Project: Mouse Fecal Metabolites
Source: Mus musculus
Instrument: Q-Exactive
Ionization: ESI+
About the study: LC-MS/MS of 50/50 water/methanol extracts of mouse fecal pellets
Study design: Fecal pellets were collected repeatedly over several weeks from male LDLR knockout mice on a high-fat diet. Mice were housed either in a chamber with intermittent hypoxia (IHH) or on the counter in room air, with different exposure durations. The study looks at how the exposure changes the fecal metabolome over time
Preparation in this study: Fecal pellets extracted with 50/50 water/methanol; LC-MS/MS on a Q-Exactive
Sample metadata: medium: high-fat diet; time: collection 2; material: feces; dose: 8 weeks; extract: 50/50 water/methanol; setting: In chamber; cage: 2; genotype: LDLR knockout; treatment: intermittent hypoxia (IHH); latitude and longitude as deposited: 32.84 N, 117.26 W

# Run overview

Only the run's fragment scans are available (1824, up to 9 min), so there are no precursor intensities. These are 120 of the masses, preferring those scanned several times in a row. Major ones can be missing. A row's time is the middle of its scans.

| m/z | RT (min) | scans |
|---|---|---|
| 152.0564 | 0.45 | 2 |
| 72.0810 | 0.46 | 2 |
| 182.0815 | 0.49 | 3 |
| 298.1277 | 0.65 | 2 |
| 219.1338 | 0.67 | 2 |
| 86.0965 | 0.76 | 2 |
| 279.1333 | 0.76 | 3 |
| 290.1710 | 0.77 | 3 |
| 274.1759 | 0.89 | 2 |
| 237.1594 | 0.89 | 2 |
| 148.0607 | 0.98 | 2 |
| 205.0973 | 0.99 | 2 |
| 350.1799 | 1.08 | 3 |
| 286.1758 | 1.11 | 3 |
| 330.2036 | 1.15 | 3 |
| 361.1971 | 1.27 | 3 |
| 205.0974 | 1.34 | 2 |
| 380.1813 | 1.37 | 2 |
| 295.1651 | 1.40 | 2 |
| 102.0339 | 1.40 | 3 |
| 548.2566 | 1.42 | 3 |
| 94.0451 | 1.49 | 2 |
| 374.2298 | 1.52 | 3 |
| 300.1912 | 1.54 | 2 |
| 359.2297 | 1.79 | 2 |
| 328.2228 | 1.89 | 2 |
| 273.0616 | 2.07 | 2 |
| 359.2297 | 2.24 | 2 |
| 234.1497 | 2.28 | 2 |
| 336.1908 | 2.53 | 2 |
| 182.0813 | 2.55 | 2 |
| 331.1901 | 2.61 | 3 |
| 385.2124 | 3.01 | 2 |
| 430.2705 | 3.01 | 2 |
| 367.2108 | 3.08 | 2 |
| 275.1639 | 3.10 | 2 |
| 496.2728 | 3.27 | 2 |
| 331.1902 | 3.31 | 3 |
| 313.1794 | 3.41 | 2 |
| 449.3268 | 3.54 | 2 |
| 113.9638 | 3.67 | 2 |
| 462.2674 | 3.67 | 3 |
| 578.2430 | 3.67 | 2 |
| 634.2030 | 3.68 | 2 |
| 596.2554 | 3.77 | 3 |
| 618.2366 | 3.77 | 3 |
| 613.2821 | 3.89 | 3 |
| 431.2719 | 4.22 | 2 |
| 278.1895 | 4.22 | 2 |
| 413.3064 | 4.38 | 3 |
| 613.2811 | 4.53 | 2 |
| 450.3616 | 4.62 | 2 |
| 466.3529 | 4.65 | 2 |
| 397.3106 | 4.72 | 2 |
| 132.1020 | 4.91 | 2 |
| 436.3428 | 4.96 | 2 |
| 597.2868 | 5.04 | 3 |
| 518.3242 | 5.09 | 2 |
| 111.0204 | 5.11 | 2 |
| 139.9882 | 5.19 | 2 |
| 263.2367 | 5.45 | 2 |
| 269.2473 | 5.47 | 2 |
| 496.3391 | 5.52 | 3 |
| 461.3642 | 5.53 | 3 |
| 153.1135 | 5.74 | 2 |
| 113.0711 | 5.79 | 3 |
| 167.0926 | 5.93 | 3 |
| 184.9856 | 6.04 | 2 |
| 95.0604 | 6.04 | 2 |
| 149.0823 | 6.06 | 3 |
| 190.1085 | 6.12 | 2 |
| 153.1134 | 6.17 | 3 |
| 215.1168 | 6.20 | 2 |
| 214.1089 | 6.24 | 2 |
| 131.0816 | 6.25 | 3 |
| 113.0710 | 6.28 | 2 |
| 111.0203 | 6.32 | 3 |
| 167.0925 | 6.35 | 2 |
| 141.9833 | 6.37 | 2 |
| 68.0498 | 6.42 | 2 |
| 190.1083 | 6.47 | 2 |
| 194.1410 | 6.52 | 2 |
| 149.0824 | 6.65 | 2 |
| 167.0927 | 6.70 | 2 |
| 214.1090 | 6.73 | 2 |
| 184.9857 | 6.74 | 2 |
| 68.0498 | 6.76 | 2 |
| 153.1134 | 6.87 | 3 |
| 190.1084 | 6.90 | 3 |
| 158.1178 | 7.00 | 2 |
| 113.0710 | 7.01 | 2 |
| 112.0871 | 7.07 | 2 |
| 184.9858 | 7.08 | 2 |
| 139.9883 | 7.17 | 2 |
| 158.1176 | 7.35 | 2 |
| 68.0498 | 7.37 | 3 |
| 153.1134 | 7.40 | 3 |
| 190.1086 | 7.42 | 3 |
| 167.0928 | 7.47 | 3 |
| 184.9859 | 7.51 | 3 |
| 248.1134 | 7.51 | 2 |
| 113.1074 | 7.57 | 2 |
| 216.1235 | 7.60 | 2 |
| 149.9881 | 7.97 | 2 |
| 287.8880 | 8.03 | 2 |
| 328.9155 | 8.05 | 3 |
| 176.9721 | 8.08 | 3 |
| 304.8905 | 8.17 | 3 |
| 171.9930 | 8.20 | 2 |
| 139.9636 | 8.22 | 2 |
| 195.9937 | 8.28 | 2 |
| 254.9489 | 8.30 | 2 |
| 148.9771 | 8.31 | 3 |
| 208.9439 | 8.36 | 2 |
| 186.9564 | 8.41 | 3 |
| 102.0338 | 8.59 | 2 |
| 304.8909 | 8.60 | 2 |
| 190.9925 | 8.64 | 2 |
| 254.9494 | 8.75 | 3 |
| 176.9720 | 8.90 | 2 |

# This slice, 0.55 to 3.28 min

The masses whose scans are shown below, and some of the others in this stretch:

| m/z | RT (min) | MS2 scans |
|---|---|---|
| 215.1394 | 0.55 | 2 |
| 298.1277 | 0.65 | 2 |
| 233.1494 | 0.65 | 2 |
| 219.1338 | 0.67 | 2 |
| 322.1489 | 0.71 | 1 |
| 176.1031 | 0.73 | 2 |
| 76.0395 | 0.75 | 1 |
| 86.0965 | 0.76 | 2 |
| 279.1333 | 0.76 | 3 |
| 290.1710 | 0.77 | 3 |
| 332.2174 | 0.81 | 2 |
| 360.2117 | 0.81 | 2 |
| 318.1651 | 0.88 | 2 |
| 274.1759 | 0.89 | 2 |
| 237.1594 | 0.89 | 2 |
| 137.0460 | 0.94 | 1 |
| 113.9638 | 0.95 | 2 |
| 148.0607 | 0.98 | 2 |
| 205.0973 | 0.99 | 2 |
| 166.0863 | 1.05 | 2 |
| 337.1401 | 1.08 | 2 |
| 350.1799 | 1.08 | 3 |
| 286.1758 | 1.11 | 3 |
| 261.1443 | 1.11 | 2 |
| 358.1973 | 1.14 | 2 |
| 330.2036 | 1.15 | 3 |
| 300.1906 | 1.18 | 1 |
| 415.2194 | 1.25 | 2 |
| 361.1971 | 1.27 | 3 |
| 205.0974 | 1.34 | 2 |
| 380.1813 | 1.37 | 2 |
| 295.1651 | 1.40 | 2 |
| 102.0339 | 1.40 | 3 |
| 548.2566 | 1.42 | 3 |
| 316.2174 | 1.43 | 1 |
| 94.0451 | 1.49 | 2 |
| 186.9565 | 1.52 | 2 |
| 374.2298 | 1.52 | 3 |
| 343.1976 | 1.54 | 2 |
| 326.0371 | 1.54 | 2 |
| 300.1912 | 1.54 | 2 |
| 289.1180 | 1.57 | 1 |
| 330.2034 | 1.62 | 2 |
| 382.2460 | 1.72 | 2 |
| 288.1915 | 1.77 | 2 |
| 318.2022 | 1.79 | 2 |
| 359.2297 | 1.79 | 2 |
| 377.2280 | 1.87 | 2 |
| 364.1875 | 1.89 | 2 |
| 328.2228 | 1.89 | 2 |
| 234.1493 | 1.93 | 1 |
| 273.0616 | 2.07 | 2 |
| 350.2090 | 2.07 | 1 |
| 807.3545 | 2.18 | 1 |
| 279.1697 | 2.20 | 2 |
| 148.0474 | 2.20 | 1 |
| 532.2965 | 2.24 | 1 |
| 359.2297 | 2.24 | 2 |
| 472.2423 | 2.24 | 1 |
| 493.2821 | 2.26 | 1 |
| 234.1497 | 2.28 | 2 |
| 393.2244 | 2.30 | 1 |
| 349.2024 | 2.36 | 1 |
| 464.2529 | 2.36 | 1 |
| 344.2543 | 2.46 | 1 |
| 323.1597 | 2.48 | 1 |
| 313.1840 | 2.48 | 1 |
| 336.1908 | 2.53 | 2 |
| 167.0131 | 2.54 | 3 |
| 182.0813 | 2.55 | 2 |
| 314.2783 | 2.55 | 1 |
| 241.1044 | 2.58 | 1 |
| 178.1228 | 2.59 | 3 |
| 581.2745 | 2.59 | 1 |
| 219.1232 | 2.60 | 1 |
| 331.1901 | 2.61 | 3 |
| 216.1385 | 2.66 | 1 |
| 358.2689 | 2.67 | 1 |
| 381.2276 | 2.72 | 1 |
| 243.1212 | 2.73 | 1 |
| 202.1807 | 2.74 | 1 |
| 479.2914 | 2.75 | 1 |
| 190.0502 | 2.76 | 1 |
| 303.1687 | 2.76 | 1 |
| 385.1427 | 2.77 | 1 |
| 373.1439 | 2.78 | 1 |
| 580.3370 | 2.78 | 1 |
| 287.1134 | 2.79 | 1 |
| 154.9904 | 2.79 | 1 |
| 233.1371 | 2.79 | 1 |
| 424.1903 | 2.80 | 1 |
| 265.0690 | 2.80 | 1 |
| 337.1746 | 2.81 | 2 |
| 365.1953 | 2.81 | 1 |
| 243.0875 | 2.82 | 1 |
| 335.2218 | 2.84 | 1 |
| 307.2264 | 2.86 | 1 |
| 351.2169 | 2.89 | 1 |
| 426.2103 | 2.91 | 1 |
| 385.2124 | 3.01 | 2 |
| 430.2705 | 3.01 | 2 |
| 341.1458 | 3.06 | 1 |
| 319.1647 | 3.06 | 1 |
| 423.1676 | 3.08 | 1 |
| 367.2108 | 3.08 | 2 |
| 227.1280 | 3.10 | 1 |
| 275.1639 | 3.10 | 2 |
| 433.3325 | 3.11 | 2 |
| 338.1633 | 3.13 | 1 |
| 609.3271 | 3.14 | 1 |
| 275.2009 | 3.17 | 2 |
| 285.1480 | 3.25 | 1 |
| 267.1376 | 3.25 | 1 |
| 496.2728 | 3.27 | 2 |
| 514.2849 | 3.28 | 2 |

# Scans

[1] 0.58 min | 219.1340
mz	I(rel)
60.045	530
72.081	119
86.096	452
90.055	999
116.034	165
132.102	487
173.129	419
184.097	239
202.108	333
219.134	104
Ion C9H19N2O4+, likely [M+H]+ of C9H18N2O4; structure open.
Peaks:
  60.045 C2H6NO+
  72.081 C4H10N+
  86.096 C5H12N+
  90.055 C3H8NO2+
  116.034 C4H6NO3+
  132.102 C6H14NO2+ loss of C3H5NO2
  173.129 C8H17N2O2+ loss of CH2O2
  184.097 C9H14NO3+ loss of H2O + NH3
  202.108 C9H16NO4+ loss of NH3
  219.134 C9H19N2O4+ precursor
Chance of each structure for C9H18N2O4 [M+H]+:
  Pantothenamide, CC(C)(CO)C(O)C(=O)NCCC(N)=O (0.47)
  CC(C)(CN)C(O)C(=O)NCCC(=O)O (0.04)
  other (0.49)

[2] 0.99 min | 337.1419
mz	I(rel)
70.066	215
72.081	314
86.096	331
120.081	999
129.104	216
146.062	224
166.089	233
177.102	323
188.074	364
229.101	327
Tentative composition C16H21N2O6+. A better scan would help confirm this.
Peaks:
  70.066 C4H8N+
  72.081 C4H10N+
  86.096 C5H12N+
  120.081 C8H10N+
  177.102 C10H13N2O+

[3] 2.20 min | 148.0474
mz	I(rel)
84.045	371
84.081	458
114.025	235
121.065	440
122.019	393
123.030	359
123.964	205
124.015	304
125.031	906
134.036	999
By mass alone: 84.045 C4H6NO+. Possible markers: 84.045 (glutamate or glutamine fragment).

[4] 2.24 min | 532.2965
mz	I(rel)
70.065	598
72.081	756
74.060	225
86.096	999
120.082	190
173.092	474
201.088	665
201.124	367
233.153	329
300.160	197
Ion C23H42N5O9+, likely [M+H]+ of C23H41N5O9; structure open.
Peaks:
  70.065 C4H8N+
  72.081 C4H10N+
  74.060 C3H8NO+
  86.096 C5H12N+
  173.092 C7H13N2O3+
  201.088 C8H13N2O4+
  201.124 C9H17N2O3+
  233.153 C15H21O2+

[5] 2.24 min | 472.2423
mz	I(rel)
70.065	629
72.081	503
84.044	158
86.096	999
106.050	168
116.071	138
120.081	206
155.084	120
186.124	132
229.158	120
By mass alone: 120.081 C8H10N+, 116.071 C5H10NO2+, 106.050 C3H8NO3+, 86.096 C5H12N+, 84.044 C4H6NO+, 72.081 C4H10N+, 70.065 C4H8N+. Possible markers: 120.081 (phenylalanine immonium), 86.096 (leucine or isoleucine immonium), 84.044 (glutamate or glutamine fragment).

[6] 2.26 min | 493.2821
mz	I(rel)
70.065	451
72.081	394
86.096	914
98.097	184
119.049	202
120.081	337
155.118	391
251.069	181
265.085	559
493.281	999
Tentative composition C28H37N4O4+.
Peaks:
  70.065 C4H8N+
  72.081 C4H10N+
  86.096 C5H12N+
  98.097 C6H12N+
  119.049 C8H7O+
  120.081 C8H10N+
  155.118 C8H15N2O+
  251.069 C16H11O3+
  265.085 C17H13O3+
  493.281 C28H37N4O4+ precursor
Chance of each structure for C28H36N4O4 [M+H]+:
  O=C1C2c3cc(ccc3OC2c2ccc(O)cc2)C2CC(O)=NCCCN1CCCCNCCCN2 (0.21)
  other (0.79)

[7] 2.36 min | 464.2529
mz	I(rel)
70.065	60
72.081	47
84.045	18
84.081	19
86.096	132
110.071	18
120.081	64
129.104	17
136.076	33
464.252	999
Tentative composition C22H34N5O6+. This ion alone may not settle the call.
Peaks:
  70.065 C4H8N+
  72.081 C4H10N+
  84.045 C4H6NO+
  84.081 C5H10N+
  86.096 C5H12N+
  110.071 C5H8N3+
  120.081 C8H10N+
  136.076 C8H10NO+
  464.252 C22H34N5O6+ precursor

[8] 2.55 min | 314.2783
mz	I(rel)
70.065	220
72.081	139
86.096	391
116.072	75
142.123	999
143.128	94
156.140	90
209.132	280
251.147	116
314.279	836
By mass alone: 86.096 C5H12N+, 72.081 C4H10N+, 70.065 C4H8N+. Possible markers: 86.096 (leucine or isoleucine immonium), 70.065 (proline immonium).

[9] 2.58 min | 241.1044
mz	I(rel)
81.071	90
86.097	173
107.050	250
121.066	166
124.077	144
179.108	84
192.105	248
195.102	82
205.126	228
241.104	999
By mass alone: 81.071 C6H9+.

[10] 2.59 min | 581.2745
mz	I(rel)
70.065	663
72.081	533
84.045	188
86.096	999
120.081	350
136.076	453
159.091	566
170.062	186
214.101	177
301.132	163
By mass alone: 159.091 C10H11N2+, 120.081 C8H10N+, 86.096 C5H12N+, 84.045 C4H6NO+, 72.081 C4H10N+, 70.065 C4H8N+. Possible markers: 159.091 (tryptophan immonium), 120.081 (phenylalanine immonium), 86.096 (leucine or isoleucine immonium).

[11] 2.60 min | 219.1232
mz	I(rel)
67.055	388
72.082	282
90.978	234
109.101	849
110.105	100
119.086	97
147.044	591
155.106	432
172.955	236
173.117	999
Tentatively 2-Hydroxydecanedioic acid, O=C(O)CCCCCCCC(O)C(=O)O (C10H18O5, [M+H]+).
Peaks:
  67.055 C5H7+
  109.101 C8H13+
  119.086 C9H11+
  155.106 C9H15O2+ loss of CH2O2 + H2O
  173.117 C9H17O3+ loss of CH2O2
Chance of each structure for C10H18O5 [M+H]+:
  2-Hydroxydecanedioic acid, O=C(O)CCCCCCCC(O)C(=O)O (0.52)
  other (0.48)

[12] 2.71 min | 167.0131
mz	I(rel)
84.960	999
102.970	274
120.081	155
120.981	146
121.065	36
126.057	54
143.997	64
Likely calcium adduct ion: CaC5H7N2O2+.

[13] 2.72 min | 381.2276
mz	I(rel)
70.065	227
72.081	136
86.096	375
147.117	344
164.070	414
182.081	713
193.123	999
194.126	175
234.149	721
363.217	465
Mass differences fit H2O to 363.217. By mass alone: 147.117 C11H15+, 86.096 C5H12N+, 72.081 C4H10N+, 70.065 C4H8N+. Possible markers: 86.096 (leucine or isoleucine immonium), 70.065 (proline immonium).

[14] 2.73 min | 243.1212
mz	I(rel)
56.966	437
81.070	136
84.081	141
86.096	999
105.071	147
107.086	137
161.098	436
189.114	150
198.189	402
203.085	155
By mass alone: 107.086 C8H11+, 105.071 C8H9+, 86.096 C5H12N+, 84.081 C5H10N+, 81.070 C6H9+. Possible markers: 86.096 (leucine or isoleucine immonium).

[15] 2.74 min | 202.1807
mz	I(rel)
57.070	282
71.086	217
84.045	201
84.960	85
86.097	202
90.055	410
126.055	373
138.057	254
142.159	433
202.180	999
Ion C11H24NO2+, likely [M+H]+ of C11H23NO2; structure open. Likely class: Carboxylic acids and derivatives.
Peaks:
  57.070 C4H9+
  71.086 C5H11+
  84.045 C4H6NO+
  86.097 C5H12N+
  90.055 C3H8NO2+
  142.159 C9H20N+ loss of C2H4O2
  202.180 C11H24NO2+ precursor

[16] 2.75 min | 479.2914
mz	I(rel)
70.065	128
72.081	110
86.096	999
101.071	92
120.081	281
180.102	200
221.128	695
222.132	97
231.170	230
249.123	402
By mass alone: 120.081 C8H10N+, 101.071 C4H9N2O+, 86.096 C5H12N+, 72.081 C4H10N+, 70.065 C4H8N+. Possible markers: 120.081 (phenylalanine immonium), 86.096 (leucine or isoleucine immonium).

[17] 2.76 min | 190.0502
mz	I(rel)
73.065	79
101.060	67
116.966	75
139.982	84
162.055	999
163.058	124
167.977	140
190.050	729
Tentatively Kynurenic acid, O=C(O)c1cc(=O)c2ccccc2[nH]1 (C10H7NO3, [M+H]+).
Peaks:
  162.055 C9H8NO2+ loss of CO
  190.050 C10H8NO3+ precursor
Chance of each structure for C10H7NO3 [M+H]+:
  Kynurenic acid, O=C(O)c1cc(=O)c2ccccc2[nH]1 (0.53)
  8-hydroxy-2-quinolinecarboxylic acid, O=C(O)c1ccc2cccc(O)c2n1 (0.05)
  other (0.42)

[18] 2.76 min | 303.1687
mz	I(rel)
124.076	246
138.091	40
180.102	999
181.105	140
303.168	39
Tentative composition C17H23N2O3+.
Peaks:
  124.076 C7H10NO+
  180.102 C10H14NO2+
  303.168 C17H23N2O3+ precursor

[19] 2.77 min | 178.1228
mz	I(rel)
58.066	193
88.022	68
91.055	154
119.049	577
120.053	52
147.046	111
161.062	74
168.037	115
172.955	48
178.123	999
Ion C11H16NO+, likely [M+H]+ of C11H15NO; structure open. A better scan would help confirm this.
Peaks:
  58.066 C3H8N+
  91.055 C7H7+ loss of C4H9NO
  119.049 C8H7O+ loss of C3H9N
  178.123 C11H16NO+ precursor

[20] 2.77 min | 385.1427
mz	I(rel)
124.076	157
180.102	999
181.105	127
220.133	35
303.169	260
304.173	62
Tentative formulas, best first: C17H25N2O6S+ 0.42.

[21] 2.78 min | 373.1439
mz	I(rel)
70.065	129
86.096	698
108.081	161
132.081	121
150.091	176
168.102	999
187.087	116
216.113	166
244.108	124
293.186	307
By mass alone: 132.081 C9H10N+, 108.081 C7H10N+, 86.096 C5H12N+, 70.065 C4H8N+. Possible markers: 86.096 (leucine or isoleucine immonium).

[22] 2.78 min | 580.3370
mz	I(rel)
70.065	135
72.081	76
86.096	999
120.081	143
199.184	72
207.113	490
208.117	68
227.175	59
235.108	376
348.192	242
Ion C28H46N5O8+, likely [M+H]+ of C28H45N5O8; structure open. A better scan would help confirm this.
Peaks:
  70.065 C4H8N+
  72.081 C4H10N+
  86.096 C5H12N+
  120.081 C8H10N+
  207.113 C11H15N2O2+
  227.175 C12H23N2O2+
  235.108 C12H15N2O3+
  348.192 C18H26N3O4+

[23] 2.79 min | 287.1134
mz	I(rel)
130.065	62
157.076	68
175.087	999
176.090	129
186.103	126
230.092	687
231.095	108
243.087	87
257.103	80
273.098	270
Tentative composition C14H15N4O3+.
Peaks:
  130.065 C9H8N+
  157.076 C10H9N2+
  175.087 C10H11N2O+
  186.103 C11H12N3+
  230.092 C12H12N3O2+ loss of C2H3NO
  243.087 C12H11N4O2+ loss of C2H4O
  257.103 C13H13N4O2+ loss of CH2O
  273.098 C13H13N4O3+ loss of CH2

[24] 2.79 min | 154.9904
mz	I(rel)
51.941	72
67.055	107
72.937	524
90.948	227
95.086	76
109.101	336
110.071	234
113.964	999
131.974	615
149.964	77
Reads as inorganic or metal-containing ion.

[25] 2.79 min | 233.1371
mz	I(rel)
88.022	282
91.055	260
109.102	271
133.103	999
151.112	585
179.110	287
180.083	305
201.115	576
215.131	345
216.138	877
Tentative composition C11H21O5+. Some main peaks are unassigned, so the spectrum may be mixed.

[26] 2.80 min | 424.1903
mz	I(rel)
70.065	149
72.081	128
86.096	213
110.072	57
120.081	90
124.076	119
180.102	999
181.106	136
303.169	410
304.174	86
By mass alone: 120.081 C8H10N+, 86.096 C5H12N+, 72.081 C4H10N+, 70.065 C4H8N+. Possible markers: 86.096 (leucine or isoleucine immonium). Tentative formulas, best first: C20H30N3O5S+ 0.17.

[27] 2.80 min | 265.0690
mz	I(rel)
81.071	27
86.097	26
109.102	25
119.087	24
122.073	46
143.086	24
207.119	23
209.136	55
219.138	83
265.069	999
Ion formula C12H10N4NaO2+; adduct and structure open. This ion alone may not settle the call.

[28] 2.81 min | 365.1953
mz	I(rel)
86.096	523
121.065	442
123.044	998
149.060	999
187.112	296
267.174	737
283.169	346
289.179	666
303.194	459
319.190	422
Mass differences fit CH2O2 to 319.190. By mass alone: 86.096 C5H12N+. Possible markers: 86.096 (leucine or isoleucine immonium).

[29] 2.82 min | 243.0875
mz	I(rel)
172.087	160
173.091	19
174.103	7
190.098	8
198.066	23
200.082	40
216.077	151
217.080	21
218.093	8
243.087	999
lumichrome, C12H10N4O2, [M+H]+, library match (level 2). SMILES Cc1cc2nc3[nH]c(=O)[nH]c(=O)c3nc2cc1C.
Peaks:
  172.087 C10H10N3+ loss of C2HNO2
  198.066 C11H8N3O+ loss of CH3NO
  200.082 C11H10N3O+ loss of HNCO
  216.077 C11H10N3O2+ loss of HCN
  243.087 C12H11N4O2+ precursor

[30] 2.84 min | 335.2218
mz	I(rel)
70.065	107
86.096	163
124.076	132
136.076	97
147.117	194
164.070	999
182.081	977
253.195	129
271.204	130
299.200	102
Mass differences fit 2 H2O to 299.200, CH2O2 + H2O to 271.204. By mass alone: 147.117 C11H15+, 86.096 C5H12N+, 70.065 C4H8N+. Possible markers: 86.096 (leucine or isoleucine immonium).

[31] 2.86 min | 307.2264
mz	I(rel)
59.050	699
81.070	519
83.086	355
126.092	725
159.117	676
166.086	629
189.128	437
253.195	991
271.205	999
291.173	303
Mass differences fit 2 H2O to 271.205, 3 H2O to 253.195. By mass alone: 159.117 C12H15+, 83.086 C6H11+, 81.070 C6H9+, 59.050 C3H7O+.

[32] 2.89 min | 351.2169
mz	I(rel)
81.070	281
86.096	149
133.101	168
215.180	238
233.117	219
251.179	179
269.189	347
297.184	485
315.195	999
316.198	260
Mass differences fit 2 H2O to 315.195, 3 H2O to 297.184. By mass alone: 133.101 C10H13+, 86.096 C5H12N+, 81.070 C6H9+.

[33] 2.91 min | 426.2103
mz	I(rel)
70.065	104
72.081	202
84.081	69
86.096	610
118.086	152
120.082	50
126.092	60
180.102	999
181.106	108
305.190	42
By mass alone: 126.092 C7H12NO+, 118.086 C5H12NO2+, 86.096 C5H12N+, 84.081 C5H10N+, 72.081 C4H10N+, 70.065 C4H8N+. Possible markers: 86.096 (leucine or isoleucine immonium).

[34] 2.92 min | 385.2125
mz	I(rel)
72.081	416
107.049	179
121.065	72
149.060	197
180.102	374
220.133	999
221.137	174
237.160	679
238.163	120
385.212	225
Ion formula C22H29N2O4+; adduct and structure open.
Peaks:
  72.081 C4H10N+
  107.049 C7H7O+
  121.065 C8H9O+
  149.060 C9H9O2+
  180.102 C10H14NO2+
  220.133 C13H18NO2+
  237.160 C13H21N2O2+
  385.212 C22H29N2O4+ precursor

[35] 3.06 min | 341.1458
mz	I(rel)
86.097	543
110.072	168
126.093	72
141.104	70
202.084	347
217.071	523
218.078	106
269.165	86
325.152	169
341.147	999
Tentative composition C17H22N2NaO4+. A better scan would help confirm this.
Peaks:
  86.097 C5H12N+
  202.084 C10H13NNaO2+
  217.071 C10H12NNaO3+•
  218.078 C10H13NNaO3+
  341.147 C17H22N2NaO4+ precursor

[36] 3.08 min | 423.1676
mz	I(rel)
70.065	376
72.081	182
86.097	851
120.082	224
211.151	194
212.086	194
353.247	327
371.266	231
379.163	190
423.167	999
Ion C22H28KN2O4+, likely [M+K]+ of C22H28N2O4; structure open. This ion alone may not settle the call.
Peaks:
  70.065 C4H8N+
  72.081 C4H10N+
  86.097 C5H12N+
  423.167 C22H28KN2O4+ precursor

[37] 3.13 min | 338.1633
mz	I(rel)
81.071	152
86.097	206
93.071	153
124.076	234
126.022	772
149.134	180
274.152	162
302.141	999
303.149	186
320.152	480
Ion C14H28NO6S+, likely [M+H]+ of C14H27NO6S; structure open.
Peaks:
  81.071 C6H9+
  86.097 C5H12N+
  93.071 C7H9+
  124.076 C7H10NO+
  126.022 C2H8NO3S+
  302.141 C14H24NO4S+ loss of 2 H2O
  320.152 C14H26NO5S+ loss of H2O
Chance of each structure for C14H27NO6S [M+H]+:
  O=C(O)CCCCCCCCCCC(=O)NCCS(=O)(=O)O (in silico) (0.18)
  other (0.82)

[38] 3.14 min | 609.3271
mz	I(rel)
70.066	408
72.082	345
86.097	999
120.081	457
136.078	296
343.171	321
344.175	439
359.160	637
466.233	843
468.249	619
Ion C33H45N4O7+, likely [M+H]+ of C33H44N4O7; structure open.
Peaks:
  70.066 C4H8N+
  72.082 C4H10N+
  86.097 C5H12N+
  120.081 C8H10N+
  343.171 C24H23O2+
  344.175 C22H22N3O+
  359.160 C19H23N2O5+
  466.233 C26H32N3O5+
  468.249 C26H34N3O5+

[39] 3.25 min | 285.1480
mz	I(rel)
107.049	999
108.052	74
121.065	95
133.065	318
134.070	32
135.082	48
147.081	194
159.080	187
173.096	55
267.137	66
Neutral formula C18H22O4 ([M+H-H2O]+); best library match Enterodiol, SMILES OCC(Cc1cccc(O)c1)C(CO)Cc1cccc(O)c1.
Peaks:
  107.049 C7H7O+ from *Cc1cccc(O)c1
  121.065 C8H9O+
  133.065 C9H9O+
  147.081 C10H11O+
  159.080 C11H11O+
  173.096 C12H13O+
  267.137 C18H19O2+ loss of H2O

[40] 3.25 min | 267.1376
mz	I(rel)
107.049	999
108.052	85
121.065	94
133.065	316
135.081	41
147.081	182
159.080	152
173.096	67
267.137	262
Appears at about the same time as scan 39, and together they fit one molecule, C18H22O4, as [M+H-H2O]+ there and [M+H-2H2O]+ here. The ion is then C18H19O2+.
Peaks:
  107.049 C7H7O+
  121.065 C8H9O+
  133.065 C9H9O+
  135.081 C9H11O+
  147.081 C10H11O+
  159.080 C11H11O+
  173.096 C12H13O+ loss of C6H6O
  267.137 C18H19O2+ precursor

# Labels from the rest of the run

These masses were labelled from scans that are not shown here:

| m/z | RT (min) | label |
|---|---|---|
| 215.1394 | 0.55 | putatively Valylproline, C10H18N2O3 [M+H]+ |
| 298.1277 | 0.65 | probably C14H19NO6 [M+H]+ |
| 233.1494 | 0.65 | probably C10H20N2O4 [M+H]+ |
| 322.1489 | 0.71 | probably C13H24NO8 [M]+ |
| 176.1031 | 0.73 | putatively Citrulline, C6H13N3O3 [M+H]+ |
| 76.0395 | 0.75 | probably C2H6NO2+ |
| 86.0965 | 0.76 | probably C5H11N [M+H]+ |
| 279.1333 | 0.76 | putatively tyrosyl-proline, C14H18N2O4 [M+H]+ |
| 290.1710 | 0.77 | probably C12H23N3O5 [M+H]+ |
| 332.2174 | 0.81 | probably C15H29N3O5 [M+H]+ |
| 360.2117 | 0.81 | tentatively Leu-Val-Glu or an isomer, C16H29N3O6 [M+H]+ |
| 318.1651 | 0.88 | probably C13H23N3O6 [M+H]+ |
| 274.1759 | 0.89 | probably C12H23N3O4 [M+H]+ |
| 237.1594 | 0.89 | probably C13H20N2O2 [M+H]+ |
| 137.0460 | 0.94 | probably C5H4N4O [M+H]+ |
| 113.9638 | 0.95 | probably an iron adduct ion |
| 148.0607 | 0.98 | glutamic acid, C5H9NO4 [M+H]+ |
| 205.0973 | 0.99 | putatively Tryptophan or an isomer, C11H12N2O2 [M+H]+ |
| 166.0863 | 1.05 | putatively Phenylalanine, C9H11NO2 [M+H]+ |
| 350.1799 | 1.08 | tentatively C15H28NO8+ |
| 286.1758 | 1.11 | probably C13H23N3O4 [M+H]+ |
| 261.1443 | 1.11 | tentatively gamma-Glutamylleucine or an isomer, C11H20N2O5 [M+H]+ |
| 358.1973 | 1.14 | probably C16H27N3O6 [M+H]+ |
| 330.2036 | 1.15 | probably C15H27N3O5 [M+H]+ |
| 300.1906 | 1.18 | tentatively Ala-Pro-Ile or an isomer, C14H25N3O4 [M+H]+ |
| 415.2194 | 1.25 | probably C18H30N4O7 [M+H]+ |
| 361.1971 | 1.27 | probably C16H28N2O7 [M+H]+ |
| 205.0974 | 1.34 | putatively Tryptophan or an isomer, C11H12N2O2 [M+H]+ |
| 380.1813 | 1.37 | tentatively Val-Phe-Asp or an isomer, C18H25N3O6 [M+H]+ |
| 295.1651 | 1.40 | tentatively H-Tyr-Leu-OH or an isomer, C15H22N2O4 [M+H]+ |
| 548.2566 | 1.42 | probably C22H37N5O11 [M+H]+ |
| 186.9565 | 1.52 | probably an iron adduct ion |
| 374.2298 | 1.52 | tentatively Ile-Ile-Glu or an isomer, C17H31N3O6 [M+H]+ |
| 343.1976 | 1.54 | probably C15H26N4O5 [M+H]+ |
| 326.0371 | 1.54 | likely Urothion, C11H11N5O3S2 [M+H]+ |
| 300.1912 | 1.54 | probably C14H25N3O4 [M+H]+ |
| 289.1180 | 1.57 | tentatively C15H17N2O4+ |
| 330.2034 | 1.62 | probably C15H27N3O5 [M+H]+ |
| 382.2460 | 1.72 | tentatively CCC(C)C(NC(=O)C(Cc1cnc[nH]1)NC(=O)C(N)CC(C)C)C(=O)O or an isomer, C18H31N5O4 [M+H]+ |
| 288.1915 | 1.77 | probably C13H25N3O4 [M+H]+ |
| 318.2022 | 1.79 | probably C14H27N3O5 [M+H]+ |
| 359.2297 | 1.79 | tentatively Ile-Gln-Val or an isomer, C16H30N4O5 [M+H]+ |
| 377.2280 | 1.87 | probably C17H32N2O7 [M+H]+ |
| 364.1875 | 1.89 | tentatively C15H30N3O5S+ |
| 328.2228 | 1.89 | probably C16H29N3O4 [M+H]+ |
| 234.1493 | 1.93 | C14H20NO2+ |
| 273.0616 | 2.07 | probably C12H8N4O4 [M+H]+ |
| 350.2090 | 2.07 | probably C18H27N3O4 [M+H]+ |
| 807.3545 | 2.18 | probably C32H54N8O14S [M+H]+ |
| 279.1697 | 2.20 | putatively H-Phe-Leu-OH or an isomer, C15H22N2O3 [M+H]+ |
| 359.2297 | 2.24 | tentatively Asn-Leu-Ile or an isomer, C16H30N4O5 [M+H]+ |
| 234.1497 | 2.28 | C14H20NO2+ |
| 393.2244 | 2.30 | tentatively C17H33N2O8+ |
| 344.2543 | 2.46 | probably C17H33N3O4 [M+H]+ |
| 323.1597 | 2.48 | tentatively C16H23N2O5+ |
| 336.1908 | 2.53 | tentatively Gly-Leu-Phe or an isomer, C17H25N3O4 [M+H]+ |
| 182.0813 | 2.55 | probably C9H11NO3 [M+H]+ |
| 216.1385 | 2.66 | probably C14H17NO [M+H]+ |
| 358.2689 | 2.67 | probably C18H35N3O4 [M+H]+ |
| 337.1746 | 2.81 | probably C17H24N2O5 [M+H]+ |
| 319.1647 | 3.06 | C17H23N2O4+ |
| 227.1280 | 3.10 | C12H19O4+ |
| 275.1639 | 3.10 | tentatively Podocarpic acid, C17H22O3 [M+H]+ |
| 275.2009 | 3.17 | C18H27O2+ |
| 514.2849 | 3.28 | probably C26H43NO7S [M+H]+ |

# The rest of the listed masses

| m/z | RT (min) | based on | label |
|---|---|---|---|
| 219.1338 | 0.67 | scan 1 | probably C9H18N2O4 [M+H]+ |
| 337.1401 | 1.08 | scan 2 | tentatively C16H21N2O6+ |
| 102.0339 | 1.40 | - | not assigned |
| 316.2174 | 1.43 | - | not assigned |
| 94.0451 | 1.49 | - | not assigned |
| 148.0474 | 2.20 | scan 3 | not assigned |
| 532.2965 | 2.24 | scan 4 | probably C23H41N5O9 [M+H]+ |
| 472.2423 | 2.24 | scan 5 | not assigned |
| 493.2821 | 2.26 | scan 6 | tentatively C28H37N4O4+ |
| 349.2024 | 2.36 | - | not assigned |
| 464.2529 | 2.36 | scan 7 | tentatively C22H34N5O6+ |
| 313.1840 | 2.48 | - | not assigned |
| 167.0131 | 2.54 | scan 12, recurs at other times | probably a calcium adduct ion (perhaps background, or a peak's tail) |
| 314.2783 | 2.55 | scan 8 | not assigned |
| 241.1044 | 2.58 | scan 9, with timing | probably [M+Na]+ of the molecule that gives 219.1232 (tentatively 2-Hydroxydecanedioic acid) |
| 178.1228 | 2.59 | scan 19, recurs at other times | probably C11H15NO [M+H]+ (perhaps background, or a peak's tail) |
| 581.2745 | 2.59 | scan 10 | not assigned |
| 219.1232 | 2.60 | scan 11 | tentatively 2-Hydroxydecanedioic acid, C10H18O5 [M+H]+ |
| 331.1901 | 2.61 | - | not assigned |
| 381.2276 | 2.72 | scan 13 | not assigned |
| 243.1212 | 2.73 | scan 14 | not assigned |
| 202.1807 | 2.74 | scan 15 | probably C11H23NO2 [M+H]+ |
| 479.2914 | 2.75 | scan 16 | not assigned |
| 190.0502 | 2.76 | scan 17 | tentatively Kynurenic acid, C10H7NO3 [M+H]+ |
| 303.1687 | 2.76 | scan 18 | tentatively C17H23N2O3+ |
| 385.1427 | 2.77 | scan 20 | not assigned |
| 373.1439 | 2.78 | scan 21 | not assigned |
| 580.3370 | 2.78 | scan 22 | probably C28H45N5O8 [M+H]+ |
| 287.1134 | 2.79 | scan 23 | tentatively C14H15N4O3+ |
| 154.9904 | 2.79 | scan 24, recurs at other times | probably an inorganic or metal-containing ion (perhaps background, or a peak's tail) |
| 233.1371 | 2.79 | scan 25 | tentatively C11H21O5+ (the spectrum may be mixed) |
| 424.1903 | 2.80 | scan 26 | not assigned |
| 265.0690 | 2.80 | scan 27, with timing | probably [M+Na]+ of the molecule that gives 243.0875 (putatively lumichrome) |
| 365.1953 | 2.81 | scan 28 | not assigned |
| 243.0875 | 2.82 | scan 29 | putatively lumichrome, C12H10N4O2 [M+H]+ |
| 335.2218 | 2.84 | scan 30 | not assigned |
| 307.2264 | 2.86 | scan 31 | not assigned |
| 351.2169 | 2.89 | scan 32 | not assigned |
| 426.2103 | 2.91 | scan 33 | not assigned |
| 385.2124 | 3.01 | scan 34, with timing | probably [M+H]+ of the molecule that gives 423.1676 (C22H28N2O4) |
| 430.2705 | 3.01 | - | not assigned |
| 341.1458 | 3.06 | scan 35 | tentatively C17H22N2NaO4+ |
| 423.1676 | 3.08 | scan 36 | probably C22H28N2O4 [M+K]+ |
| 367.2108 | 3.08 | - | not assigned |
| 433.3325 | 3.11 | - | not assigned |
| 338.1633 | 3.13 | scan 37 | probably C14H27NO6S [M+H]+ |
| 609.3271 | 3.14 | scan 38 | probably C33H44N4O7 [M+H]+ |
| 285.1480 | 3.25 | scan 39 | putatively Enterodiol, C18H22O4 [M+H-H2O]+ |
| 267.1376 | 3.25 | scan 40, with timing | probably [M+H-2H2O]+ of the molecule that gives 285.1480 (putatively Enterodiol) |
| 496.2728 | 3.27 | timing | probably [M+H-H2O]+ of the molecule that gives 514.2849 (C26H43NO7S) |

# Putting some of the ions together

- At 2.60 min, 2 masses probably come from one molecule, tentatively 2-Hydroxydecanedioic acid (C10H18O5): 219.1232 [M+H]+ and 241.1044 [M+Na]+.
- At 2.82 min, 2 masses probably come from one molecule, putatively lumichrome (C12H10N4O2): 243.0875 [M+H]+ and 265.0690 [M+Na]+.
- At 3.08 min, 2 masses probably come from one molecule, C22H28N2O4: 423.1676 [M+K]+ and 385.2124 [M+H]+.
- At 3.25 min, 2 masses probably come from one molecule, putatively Enterodiol (C18H22O4): 285.1480 [M+H-H2O]+ and 267.1376 [M+H-2H2O]+.
- At 3.28 min, 2 masses probably come from one molecule, C26H43NO7S: 514.2849 [M+H]+ and 496.2728 [M+H-H2O]+.